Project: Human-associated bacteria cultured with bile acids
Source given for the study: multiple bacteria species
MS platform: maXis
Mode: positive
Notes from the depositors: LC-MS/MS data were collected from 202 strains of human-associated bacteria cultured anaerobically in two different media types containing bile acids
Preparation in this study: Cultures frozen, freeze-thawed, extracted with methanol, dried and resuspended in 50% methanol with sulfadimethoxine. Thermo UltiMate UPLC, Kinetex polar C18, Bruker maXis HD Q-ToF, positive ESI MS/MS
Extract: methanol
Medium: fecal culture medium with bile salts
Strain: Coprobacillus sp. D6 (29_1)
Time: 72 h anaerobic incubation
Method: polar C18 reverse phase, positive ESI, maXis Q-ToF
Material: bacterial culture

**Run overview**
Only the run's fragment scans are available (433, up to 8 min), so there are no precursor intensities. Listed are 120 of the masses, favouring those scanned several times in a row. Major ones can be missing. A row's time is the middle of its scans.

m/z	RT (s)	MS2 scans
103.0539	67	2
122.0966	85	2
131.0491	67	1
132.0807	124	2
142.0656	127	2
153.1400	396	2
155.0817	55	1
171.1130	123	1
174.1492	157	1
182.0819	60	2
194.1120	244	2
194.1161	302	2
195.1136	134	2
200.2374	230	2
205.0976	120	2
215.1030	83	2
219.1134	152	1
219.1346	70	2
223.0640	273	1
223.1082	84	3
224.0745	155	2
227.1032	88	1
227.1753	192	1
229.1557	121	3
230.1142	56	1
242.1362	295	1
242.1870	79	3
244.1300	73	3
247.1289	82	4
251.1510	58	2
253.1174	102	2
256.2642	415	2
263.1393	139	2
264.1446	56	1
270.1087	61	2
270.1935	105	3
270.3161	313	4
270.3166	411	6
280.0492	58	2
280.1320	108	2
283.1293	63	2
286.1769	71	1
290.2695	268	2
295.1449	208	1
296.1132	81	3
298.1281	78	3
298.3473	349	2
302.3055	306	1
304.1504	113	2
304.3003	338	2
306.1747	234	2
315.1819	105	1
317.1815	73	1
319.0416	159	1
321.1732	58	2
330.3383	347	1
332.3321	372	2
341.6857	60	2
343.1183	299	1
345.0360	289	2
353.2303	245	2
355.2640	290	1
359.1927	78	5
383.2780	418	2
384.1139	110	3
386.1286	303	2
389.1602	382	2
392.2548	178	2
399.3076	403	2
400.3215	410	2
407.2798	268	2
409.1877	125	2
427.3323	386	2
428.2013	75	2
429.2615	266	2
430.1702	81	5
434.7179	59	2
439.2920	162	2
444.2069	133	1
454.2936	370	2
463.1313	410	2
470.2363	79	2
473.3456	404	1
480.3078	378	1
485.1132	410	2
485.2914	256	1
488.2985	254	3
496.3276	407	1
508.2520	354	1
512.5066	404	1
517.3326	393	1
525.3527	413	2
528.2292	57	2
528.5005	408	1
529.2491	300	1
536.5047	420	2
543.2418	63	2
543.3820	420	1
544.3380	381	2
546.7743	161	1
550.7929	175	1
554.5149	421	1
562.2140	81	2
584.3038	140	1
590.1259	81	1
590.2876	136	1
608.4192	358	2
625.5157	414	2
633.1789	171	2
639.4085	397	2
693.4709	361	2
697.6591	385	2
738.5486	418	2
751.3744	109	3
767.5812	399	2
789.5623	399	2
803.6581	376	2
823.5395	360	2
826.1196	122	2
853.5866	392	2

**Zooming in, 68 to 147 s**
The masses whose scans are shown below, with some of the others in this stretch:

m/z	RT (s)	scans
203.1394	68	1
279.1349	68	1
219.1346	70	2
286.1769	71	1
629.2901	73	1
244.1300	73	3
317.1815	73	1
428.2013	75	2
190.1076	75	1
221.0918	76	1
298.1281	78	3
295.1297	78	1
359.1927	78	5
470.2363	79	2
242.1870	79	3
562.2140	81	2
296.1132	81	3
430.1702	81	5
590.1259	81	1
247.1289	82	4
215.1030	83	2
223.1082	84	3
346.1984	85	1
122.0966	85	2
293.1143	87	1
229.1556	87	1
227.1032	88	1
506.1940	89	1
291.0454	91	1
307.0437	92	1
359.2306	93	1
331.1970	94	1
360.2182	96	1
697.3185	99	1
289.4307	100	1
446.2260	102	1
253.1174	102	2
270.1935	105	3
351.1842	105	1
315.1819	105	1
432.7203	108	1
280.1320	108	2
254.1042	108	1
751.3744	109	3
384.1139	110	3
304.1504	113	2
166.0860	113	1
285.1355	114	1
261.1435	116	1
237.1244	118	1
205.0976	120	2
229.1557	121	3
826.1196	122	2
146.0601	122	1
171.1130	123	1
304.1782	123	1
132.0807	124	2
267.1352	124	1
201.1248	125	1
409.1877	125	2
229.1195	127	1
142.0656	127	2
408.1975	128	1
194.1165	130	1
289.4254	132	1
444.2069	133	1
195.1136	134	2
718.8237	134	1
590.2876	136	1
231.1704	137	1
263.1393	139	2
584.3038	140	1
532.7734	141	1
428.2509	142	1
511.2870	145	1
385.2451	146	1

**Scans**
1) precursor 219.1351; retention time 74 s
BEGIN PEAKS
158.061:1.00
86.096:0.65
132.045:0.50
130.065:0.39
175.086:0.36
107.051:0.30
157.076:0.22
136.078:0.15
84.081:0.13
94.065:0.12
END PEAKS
Composition C9H19N2O4+; not identified further. A better scan would help confirm this. Some main peaks are unassigned, so the spectrum may be mixed.

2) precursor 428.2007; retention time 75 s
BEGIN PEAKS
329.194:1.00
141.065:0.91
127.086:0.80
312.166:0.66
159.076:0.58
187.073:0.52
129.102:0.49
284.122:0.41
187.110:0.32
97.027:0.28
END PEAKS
Small ions: 159.076 C6H11N2O3+, 141.065 C6H9N2O2+. Formula: undetermined. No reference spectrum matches.

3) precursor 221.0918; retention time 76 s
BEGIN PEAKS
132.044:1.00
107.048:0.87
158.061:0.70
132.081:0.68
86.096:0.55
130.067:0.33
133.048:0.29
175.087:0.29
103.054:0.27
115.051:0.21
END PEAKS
Ion C11H13N2O3+, likely [M+H]+ of C11H12N2O3; structure open.
Peaks: m/z 103.054 C8H7+; m/z 115.051 C4H7N2O2+; m/z 132.044 C8H6NO+; m/z 132.081 C9H10N+; m/z 158.061 C10H8NO+; m/z 175.087 C10H11N2O+
Ranked candidates for C11H12N2O3 [M+H]+: 2-hydroxy-tryptophan, NC(Cc1c(O)[nH]c2ccccc12)C(=O)O, p=0.22; 5-hydroxy-l-tryptophan, NC(Cc1c[nH]c2ccc(O)cc12)C(=O)O, p=0.03; something else, p=0.75

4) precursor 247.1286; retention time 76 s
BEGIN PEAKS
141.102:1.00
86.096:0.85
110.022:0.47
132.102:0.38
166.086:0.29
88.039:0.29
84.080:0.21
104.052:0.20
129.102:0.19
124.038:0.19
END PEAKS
[M+H]+ of C10H18N2O5; a weak lead is aspartylleucine, CC(C)CC(NC(=O)C(N)CC(=O)O)C(=O)O or something close to it. Class: Carboxylic acids and derivatives.
Peaks: m/z 84.080 C5H10N+; m/z 86.096 C5H12N+; m/z 88.039 C3H6NO2+; m/z 129.102 C6H13N2O+; m/z 132.102 C6H14NO2+; m/z 141.102 C7H13N2O+; m/z 166.086 C9H12NO2+

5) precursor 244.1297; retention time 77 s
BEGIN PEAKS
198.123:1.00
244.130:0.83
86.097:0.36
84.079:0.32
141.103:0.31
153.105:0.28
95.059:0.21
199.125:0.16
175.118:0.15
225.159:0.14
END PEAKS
Tentative composition C10H18N3O4+.

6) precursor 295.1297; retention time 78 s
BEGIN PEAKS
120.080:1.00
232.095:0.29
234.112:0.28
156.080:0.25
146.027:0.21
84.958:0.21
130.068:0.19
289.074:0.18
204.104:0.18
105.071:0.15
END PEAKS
Tentative composition C14H19N2O5+.

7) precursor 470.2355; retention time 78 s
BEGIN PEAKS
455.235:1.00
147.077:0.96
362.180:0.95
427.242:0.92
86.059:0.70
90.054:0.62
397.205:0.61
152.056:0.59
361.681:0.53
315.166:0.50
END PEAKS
Small ions: 90.054 C3H8NO2+, 86.059 C4H8NO+. Formula: undetermined. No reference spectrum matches.

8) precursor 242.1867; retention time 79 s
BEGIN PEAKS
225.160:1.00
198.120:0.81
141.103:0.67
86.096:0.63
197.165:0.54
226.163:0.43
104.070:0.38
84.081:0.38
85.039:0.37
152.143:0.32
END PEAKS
Tentative composition C12H24N3O2+. A better scan would help confirm this.
Peaks: m/z 84.081 C5H10N+; m/z 85.039 C3H5N2O+; m/z 86.096 C5H12N+; m/z 104.070 C4H10NO2+; m/z 152.143 C10H18N+; m/z 197.165 C11H21N2O+; m/z 225.160 C12H21N2O2+
Ranked candidates: 3-(4-aminobutyl)-6-(2-methylpropyl)piperazine-2,5-dione, CC(C)CC1NC(=O)C(CCCCN)NC1=O as [M+H]+, p=0.26; 3-(4-aminobutyl)-6-[(2S)-butan-2-yl]piperazine-2,5-dione, CCC(C)C1NC(=O)C(CCCCN)NC1=O as [M+H]+ (in silico), p=0.04; H-Lys-Leu-OH, CC(C)CC(NC(=O)C(N)CCCCN)C(=O)O as [M+H-H2O]+, p=0.03; something else, p=0.67

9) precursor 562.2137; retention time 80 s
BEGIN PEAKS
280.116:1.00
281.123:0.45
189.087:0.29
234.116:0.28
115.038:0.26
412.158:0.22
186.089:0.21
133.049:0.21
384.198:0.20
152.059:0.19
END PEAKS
Tentative composition C24H36NO14+. A better scan would help confirm this.
Peaks: m/z 133.049 C5H9O4+; m/z 280.116 C14H18NO5+; m/z 281.123 C11H21O8+

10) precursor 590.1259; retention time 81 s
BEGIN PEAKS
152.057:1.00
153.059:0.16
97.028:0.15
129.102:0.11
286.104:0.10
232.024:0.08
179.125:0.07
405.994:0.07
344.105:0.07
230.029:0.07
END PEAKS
Ion C19H25N7O13P+, likely [M+H]+ of C19H24N7O13P; structure open. Class: Purine nucleotides.
Peaks: m/z 97.028 C5H5O2+; m/z 129.102 C6H13N2O+; m/z 152.057 C5H6N5O+
Ranked candidates for C19H24N7O13P [M+H]+: N=c1nc(O)c2ncn(C3OC(COP(=O)(O)OC4C(O)C(CO)OC4n4ccc(O)nc4=O)C(O)C3O)c2[nH]1, p=0.22; Nc1nc2c(ncn2C2OC(CO)C(OP(=O)(O)OCC3OC(n4ccc(=O)[nH]c4=O)C(O)C3O)C2O)c(=O)[nH]1, p=0.15; Nc1nc2c(ncn2C2OC(COP(=O)(O)OC3C(CO)OC(n4ccc(=O)[nH]c4=O)C3O)C(O)C2O)c(=O)[nH]1, p=0.06; Nc1nc2c(ncn2C2OC(COP(=O)(O)OCC3OC(n4ccc(=O)[nH]c4=O)C(O)C3O)C(O)C2O)c(=O)[nH]1, p=0.05; Nc1nc2c(ncn2C2OC(CO)C(OP(=O)(O)OC3C(O)C(CO)OC3n3ccc(=O)[nH]c3=O)C2O)c(=O)[nH]1, p=0.05; something else, p=0.47

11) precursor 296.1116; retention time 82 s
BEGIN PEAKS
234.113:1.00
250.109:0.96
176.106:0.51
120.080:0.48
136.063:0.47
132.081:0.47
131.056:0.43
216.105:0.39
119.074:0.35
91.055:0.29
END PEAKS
Composition C14H18NO6+; not identified further. A better scan would help confirm this.

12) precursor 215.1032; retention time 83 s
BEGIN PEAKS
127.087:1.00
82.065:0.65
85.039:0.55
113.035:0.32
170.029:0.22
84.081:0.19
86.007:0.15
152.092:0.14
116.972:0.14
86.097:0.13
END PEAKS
Tentative composition C9H15N2O4+.
Peaks: m/z 82.065 C5H8N+; m/z 84.081 C5H10N+; m/z 85.039 C3H5N2O+; m/z 86.097 C5H12N+; m/z 113.035 C4H5N2O2+; m/z 127.087 C6H11N2O+

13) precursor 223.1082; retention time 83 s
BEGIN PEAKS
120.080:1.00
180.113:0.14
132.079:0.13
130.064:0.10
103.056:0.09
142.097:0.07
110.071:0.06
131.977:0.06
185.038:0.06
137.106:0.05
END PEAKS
Ion C11H15N2O3+, likely [M+H]+ of C11H14N2O3; structure open. Class: Carboxylic acids and derivatives.
Peaks: m/z 120.080 C8H10N+; m/z 130.064 C9H8N+
Ranked candidates for C11H14N2O3 [M+H]+: Glycyl-phenylalanine, NCC(=O)NC(Cc1ccccc1)C(=O)O, p=0.10; something else, p=0.90

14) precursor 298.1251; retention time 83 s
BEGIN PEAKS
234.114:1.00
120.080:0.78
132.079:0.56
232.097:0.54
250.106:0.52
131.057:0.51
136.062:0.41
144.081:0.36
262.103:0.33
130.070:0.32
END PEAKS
Tentative composition C18H20NOS+. A better scan would help confirm this. Some main peaks are unassigned, so the spectrum may be mixed.

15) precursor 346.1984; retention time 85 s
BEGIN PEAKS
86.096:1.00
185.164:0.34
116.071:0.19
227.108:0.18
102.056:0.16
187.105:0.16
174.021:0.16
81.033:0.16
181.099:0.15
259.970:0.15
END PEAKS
Tentative composition C15H28N3O6+. A better scan would help confirm this.

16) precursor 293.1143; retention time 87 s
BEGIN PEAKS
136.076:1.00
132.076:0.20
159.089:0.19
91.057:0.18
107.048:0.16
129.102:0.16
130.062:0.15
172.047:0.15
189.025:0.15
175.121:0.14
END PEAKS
Ion C14H17N2O5+, likely [M+H]+ of C14H16N2O5; structure open. A better scan would help confirm this.
Peaks: m/z 107.048 C7H7O+; m/z 129.102 C6H13N2O+; m/z 136.076 C8H10NO+

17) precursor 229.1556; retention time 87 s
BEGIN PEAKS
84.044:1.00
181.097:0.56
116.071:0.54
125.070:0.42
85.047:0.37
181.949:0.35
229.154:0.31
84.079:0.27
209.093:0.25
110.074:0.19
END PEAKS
Composition C11H21N2O3+; not identified further. A better scan would help confirm this.

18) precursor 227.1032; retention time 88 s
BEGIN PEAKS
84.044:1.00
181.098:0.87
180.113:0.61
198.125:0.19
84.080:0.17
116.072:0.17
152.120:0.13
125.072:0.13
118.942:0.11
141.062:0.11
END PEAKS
Tentative composition C10H15N2O4+. Class: Carboxylic acids and derivatives.
Peaks: m/z 84.044 C4H6NO+; m/z 181.098 C9H13N2O2+

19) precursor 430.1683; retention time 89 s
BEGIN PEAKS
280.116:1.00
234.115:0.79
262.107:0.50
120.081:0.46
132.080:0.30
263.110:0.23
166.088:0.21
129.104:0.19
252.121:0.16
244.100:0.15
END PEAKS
Ion C19H28NO10+, likely [M+H]+ of C19H27NO10; structure open.
Peaks: m/z 120.081 C8H10N+; m/z 132.080 C9H10N+; m/z 262.107 C14H16NO4+; m/z 280.116 C14H18NO5+

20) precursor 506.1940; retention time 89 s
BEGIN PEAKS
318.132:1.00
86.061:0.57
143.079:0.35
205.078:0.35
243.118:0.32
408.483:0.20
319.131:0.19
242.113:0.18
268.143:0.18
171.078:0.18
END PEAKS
Small ions: 86.061 C4H8NO+. Formula: undetermined. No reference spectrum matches.

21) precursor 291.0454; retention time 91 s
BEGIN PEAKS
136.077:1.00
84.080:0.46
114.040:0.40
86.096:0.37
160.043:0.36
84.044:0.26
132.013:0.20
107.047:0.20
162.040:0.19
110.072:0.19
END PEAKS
Tentative composition C10H15N2O4S2+. A better scan would help confirm this.

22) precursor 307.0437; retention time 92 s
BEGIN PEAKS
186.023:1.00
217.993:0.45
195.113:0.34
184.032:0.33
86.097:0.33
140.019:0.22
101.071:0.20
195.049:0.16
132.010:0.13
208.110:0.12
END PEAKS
Small ions: 101.071 C4H9N2O+, 86.097 C5H12N+. Often a marker: 86.097 (leucine or isoleucine immonium); isomers are possible. Formula: undetermined. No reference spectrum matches.

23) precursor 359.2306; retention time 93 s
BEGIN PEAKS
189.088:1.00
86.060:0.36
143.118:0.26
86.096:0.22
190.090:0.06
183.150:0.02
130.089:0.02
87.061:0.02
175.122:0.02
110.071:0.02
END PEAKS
Small ions: 143.118 C7H15N2O+, 86.096 C5H12N+, 86.060 C4H8NO+. Often a marker: 86.096 (leucine or isoleucine immonium); isomers are possible. Formula: undetermined. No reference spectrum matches.

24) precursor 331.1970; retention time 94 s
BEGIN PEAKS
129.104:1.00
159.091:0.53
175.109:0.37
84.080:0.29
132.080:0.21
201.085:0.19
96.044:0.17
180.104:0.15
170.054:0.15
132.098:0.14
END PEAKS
Tentative composition C14H27N4O5+. A better scan would help confirm this.

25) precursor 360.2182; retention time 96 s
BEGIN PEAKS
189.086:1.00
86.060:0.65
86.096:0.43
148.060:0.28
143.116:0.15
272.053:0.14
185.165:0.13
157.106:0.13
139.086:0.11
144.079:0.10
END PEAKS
Tentative composition C21H30NO4+. A better scan would help confirm this. Some main peaks are unassigned, so the spectrum may be mixed.

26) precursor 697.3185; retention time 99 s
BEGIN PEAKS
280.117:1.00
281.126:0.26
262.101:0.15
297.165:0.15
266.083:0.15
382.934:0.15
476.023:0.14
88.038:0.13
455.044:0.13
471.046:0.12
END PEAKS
Small ions: 88.038 C3H6NO2+. Formula: undetermined. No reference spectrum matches.

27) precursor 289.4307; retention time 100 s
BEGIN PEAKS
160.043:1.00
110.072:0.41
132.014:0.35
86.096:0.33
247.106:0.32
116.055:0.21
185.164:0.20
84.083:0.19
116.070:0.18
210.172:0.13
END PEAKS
Small ions: 86.096 C5H12N+. Often a marker: 86.096 (leucine or isoleucine immonium); isomers are possible. Formula: undetermined. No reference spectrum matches.

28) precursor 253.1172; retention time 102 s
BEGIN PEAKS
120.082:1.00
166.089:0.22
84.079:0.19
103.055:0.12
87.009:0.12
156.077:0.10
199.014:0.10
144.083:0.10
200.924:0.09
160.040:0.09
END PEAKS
Composition C12H17N2O4+; not identified further. A better scan would help confirm this.

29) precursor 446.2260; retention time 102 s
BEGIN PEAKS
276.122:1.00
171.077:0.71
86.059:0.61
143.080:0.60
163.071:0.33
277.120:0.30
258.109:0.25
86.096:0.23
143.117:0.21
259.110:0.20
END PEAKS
Ion C18H32N5O8+, likely [M+H]+ of C18H31N5O8; structure open. A better scan would help confirm this.
Peaks: m/z 86.096 C5H12N+; m/z 143.117 C7H15N2O+; m/z 163.071 C5H11N2O4+; m/z 171.077 C7H11N2O3+; m/z 258.109 C10H16N3O5+; m/z 276.122 C15H18NO4+

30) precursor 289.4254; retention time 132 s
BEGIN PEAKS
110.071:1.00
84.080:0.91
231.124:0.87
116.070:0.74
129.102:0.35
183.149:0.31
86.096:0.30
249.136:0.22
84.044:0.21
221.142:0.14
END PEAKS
Small ions: 86.096 C5H12N+, 84.080 C5H10N+, 84.044 C4H6NO+. Often a marker: 86.096 (leucine or isoleucine immonium), 84.080 (lysine or pipecolate immonium), 84.044 (glutamate or glutamine fragment); isomers are possible. Formula: undetermined. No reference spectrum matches.

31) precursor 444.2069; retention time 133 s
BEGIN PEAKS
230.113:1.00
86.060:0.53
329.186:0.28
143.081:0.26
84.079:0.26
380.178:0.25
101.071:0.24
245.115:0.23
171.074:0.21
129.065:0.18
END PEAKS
Small ions: 143.081 C6H11N2O2+, 101.071 C4H9N2O+, 86.060 C4H8NO+. Formula: undetermined. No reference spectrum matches.

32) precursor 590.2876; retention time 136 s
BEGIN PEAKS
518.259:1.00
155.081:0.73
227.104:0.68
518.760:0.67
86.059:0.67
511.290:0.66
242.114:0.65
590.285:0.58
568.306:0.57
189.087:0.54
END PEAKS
Small ions: 86.059 C4H8NO+. Formula: undetermined. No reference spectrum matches.

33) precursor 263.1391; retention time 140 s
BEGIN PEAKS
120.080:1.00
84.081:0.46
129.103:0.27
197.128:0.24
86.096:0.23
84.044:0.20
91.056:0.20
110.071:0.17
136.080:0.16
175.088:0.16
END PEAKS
Ion C14H19N2O3+, likely [M+H]+ of C14H18N2O3; structure open.
Peaks: m/z 84.044 C4H6NO+; m/z 84.081 C5H10N+; m/z 86.096 C5H12N+; m/z 120.080 C8H10N+; m/z 197.128 C10H17N2O2+

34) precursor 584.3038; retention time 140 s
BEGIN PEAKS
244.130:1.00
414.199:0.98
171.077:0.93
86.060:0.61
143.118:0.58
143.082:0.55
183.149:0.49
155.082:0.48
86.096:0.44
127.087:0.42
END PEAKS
Tentative composition C25H42N7O9+.
Peaks: m/z 86.060 C4H8NO+; m/z 86.096 C5H12N+; m/z 127.087 C6H11N2O+; m/z 143.082 C6H11N2O2+; m/z 143.118 C7H15N2O+; m/z 155.082 C7H11N2O2+; m/z 171.077 C7H11N2O3+; m/z 183.149 C10H19N2O+; m/z 414.199 C17H28N5O7+

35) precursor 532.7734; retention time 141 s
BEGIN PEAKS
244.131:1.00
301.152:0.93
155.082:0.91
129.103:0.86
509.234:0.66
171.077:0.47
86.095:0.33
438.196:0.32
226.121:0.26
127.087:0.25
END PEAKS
Small ions: 129.103 C6H13N2O+. Formula: undetermined. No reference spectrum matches.

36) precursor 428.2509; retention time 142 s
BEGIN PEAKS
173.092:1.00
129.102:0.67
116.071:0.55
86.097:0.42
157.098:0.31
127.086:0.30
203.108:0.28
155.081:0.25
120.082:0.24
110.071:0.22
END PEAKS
Ion C19H34N5O6+, likely [M+H]+ of C19H33N5O6; structure open.
Peaks: m/z 86.097 C5H12N+; m/z 110.071 C5H8N3+; m/z 116.071 C5H10NO2+; m/z 120.082 C8H10N+; m/z 127.086 C6H11N2O+; m/z 129.102 C6H13N2O+; m/z 155.081 C7H11N2O2+; m/z 157.098 C7H13N2O2+; m/z 173.092 C7H13N2O3+; m/z 203.108 C13H15O2+
Ranked candidates for C19H33N5O6 [M+H]+: CC(C)C(NC(=O)CN)C(=O)NC(C(=O)NCC(=O)N1CCCC1C(=O)O)C(C)C (in silico), p=0.10; something else, p=0.90

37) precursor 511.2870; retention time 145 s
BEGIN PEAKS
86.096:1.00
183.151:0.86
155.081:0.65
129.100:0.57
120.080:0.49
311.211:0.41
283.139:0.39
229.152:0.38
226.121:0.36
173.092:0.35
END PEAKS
Tentative composition C23H39N6O7+.
Peaks: m/z 86.096 C5H12N+; m/z 120.080 C8H10N+; m/z 155.081 C7H11N2O2+; m/z 173.092 C7H13N2O3+; m/z 283.139 C12H19N4O4+; m/z 311.211 C20H27N2O+

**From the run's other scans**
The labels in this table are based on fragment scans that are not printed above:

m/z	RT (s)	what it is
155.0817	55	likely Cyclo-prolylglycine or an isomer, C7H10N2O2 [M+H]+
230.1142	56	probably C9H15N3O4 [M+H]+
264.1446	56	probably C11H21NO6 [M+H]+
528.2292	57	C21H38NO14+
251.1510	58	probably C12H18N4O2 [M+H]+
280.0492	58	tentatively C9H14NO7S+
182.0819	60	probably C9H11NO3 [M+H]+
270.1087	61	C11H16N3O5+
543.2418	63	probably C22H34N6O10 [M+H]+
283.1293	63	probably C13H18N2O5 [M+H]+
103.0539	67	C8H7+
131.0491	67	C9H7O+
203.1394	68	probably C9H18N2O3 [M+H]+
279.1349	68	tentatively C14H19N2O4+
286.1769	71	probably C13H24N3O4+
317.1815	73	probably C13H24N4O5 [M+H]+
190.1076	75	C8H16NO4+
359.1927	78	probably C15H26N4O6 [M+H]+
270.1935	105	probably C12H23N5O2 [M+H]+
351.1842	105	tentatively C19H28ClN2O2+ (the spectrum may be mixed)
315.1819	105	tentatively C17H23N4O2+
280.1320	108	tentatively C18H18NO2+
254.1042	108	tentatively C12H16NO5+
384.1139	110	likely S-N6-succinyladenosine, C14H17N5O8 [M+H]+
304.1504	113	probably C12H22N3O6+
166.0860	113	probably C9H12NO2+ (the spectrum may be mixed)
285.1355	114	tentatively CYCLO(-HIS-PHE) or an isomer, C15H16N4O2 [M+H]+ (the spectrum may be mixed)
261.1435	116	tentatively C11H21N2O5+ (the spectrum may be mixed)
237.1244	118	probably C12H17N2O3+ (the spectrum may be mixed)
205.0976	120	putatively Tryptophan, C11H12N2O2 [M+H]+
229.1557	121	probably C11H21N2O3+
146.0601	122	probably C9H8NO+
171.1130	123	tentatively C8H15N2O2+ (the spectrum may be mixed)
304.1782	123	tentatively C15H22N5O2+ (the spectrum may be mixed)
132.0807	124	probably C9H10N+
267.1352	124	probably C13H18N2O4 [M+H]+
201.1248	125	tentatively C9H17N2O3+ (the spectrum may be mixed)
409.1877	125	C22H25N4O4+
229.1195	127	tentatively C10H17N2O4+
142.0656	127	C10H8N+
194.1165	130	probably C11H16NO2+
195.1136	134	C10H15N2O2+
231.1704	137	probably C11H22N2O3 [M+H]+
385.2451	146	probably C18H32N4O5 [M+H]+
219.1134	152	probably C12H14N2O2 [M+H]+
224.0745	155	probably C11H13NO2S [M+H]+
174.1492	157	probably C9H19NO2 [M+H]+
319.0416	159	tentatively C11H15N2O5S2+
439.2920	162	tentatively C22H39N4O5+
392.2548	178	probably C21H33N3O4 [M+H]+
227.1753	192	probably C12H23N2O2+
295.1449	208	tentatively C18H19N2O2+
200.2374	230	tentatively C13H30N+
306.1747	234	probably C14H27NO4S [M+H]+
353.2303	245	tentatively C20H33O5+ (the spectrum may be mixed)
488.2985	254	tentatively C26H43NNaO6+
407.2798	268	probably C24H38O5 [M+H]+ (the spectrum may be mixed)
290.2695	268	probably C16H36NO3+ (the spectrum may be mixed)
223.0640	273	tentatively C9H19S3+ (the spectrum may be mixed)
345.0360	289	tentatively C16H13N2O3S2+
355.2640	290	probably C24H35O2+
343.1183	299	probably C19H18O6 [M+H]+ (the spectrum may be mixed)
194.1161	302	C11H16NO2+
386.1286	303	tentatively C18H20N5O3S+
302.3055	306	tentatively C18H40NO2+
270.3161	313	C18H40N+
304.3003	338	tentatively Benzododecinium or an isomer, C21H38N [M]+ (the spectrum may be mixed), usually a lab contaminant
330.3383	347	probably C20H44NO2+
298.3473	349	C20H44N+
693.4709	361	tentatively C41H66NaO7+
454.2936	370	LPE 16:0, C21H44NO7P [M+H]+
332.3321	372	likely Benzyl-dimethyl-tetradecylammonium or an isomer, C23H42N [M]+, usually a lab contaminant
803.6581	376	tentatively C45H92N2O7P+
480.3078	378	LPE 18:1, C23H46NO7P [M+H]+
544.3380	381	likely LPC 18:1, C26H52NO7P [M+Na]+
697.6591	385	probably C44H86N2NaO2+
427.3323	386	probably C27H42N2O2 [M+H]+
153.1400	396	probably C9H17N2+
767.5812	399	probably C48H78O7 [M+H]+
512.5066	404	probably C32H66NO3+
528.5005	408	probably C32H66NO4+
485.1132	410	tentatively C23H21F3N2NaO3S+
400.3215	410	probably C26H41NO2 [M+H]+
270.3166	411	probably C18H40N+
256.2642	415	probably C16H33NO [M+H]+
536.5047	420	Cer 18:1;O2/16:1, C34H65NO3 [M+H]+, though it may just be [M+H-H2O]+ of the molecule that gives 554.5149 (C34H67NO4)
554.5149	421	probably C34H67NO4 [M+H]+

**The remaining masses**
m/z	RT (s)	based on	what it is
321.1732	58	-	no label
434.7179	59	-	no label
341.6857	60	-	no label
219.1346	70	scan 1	probably C9H19N2O4+ (the spectrum may be mixed)
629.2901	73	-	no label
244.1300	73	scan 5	tentatively C10H18N3O4+
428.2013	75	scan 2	no label
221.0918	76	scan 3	probably C11H12N2O3 [M+H]+
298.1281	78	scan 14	tentatively C18H20NOS+ (the spectrum may be mixed)
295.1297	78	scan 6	tentatively C14H19N2O5+
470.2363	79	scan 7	no label
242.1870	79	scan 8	tentatively C12H24N3O2+
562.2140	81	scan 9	tentatively C24H36NO14+
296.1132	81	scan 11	probably C14H18NO6+
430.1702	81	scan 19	probably C19H27NO10 [M+H]+
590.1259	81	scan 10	probably C19H24N7O13P [M+H]+
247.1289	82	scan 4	tentatively aspartylleucine or an isomer, C10H18N2O5 [M+H]+
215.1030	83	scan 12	tentatively C9H15N2O4+
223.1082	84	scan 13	probably C11H14N2O3 [M+H]+
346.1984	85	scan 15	tentatively C15H28N3O6+
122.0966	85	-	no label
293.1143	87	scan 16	probably C14H16N2O5 [M+H]+
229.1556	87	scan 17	probably C11H21N2O3+
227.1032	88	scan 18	tentatively C10H15N2O4+
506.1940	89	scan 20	no label
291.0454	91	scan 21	tentatively C10H15N2O4S2+
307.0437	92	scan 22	no label
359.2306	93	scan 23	no label
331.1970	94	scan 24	tentatively C14H27N4O5+
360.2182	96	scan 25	tentatively C21H30NO4+ (the spectrum may be mixed)
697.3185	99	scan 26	no label
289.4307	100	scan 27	no label
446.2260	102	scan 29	probably C18H31N5O8 [M+H]+
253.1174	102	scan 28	probably C12H17N2O4+
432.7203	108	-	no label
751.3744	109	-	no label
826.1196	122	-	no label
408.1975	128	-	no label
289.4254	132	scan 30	no label
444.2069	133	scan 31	no label
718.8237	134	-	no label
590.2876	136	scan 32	no label
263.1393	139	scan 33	probably C14H18N2O3 [M+H]+
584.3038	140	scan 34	tentatively C25H42N7O9+
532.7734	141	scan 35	no label
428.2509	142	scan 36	probably C19H33N5O6 [M+H]+
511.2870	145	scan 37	tentatively C23H39N6O7+
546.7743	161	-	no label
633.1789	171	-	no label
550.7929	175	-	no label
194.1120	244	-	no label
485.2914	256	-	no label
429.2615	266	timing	probably [M+Na]+ of the molecule that gives 407.2798 (C24H38O5)
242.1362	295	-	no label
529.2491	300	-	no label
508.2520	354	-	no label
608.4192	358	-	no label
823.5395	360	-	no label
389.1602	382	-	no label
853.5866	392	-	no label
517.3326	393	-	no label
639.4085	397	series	likely a PEG-type polymer or detergent, one of a series with steps of C2H4O
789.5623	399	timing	probably [M+Na]+ of the molecule that gives 767.5812 (C48H78O7)
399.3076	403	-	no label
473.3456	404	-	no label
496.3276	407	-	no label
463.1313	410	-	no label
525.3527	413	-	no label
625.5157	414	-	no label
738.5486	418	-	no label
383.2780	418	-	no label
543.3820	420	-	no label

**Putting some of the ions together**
- At 268 s, 2 masses probably come from one molecule, C24H38O5: 407.2798 [M+H]+ and 429.2615 [M+Na]+.
- At 399 s, 2 masses probably come from one molecule, C48H78O7: 767.5812 [M+H]+ and 789.5623 [M+Na]+.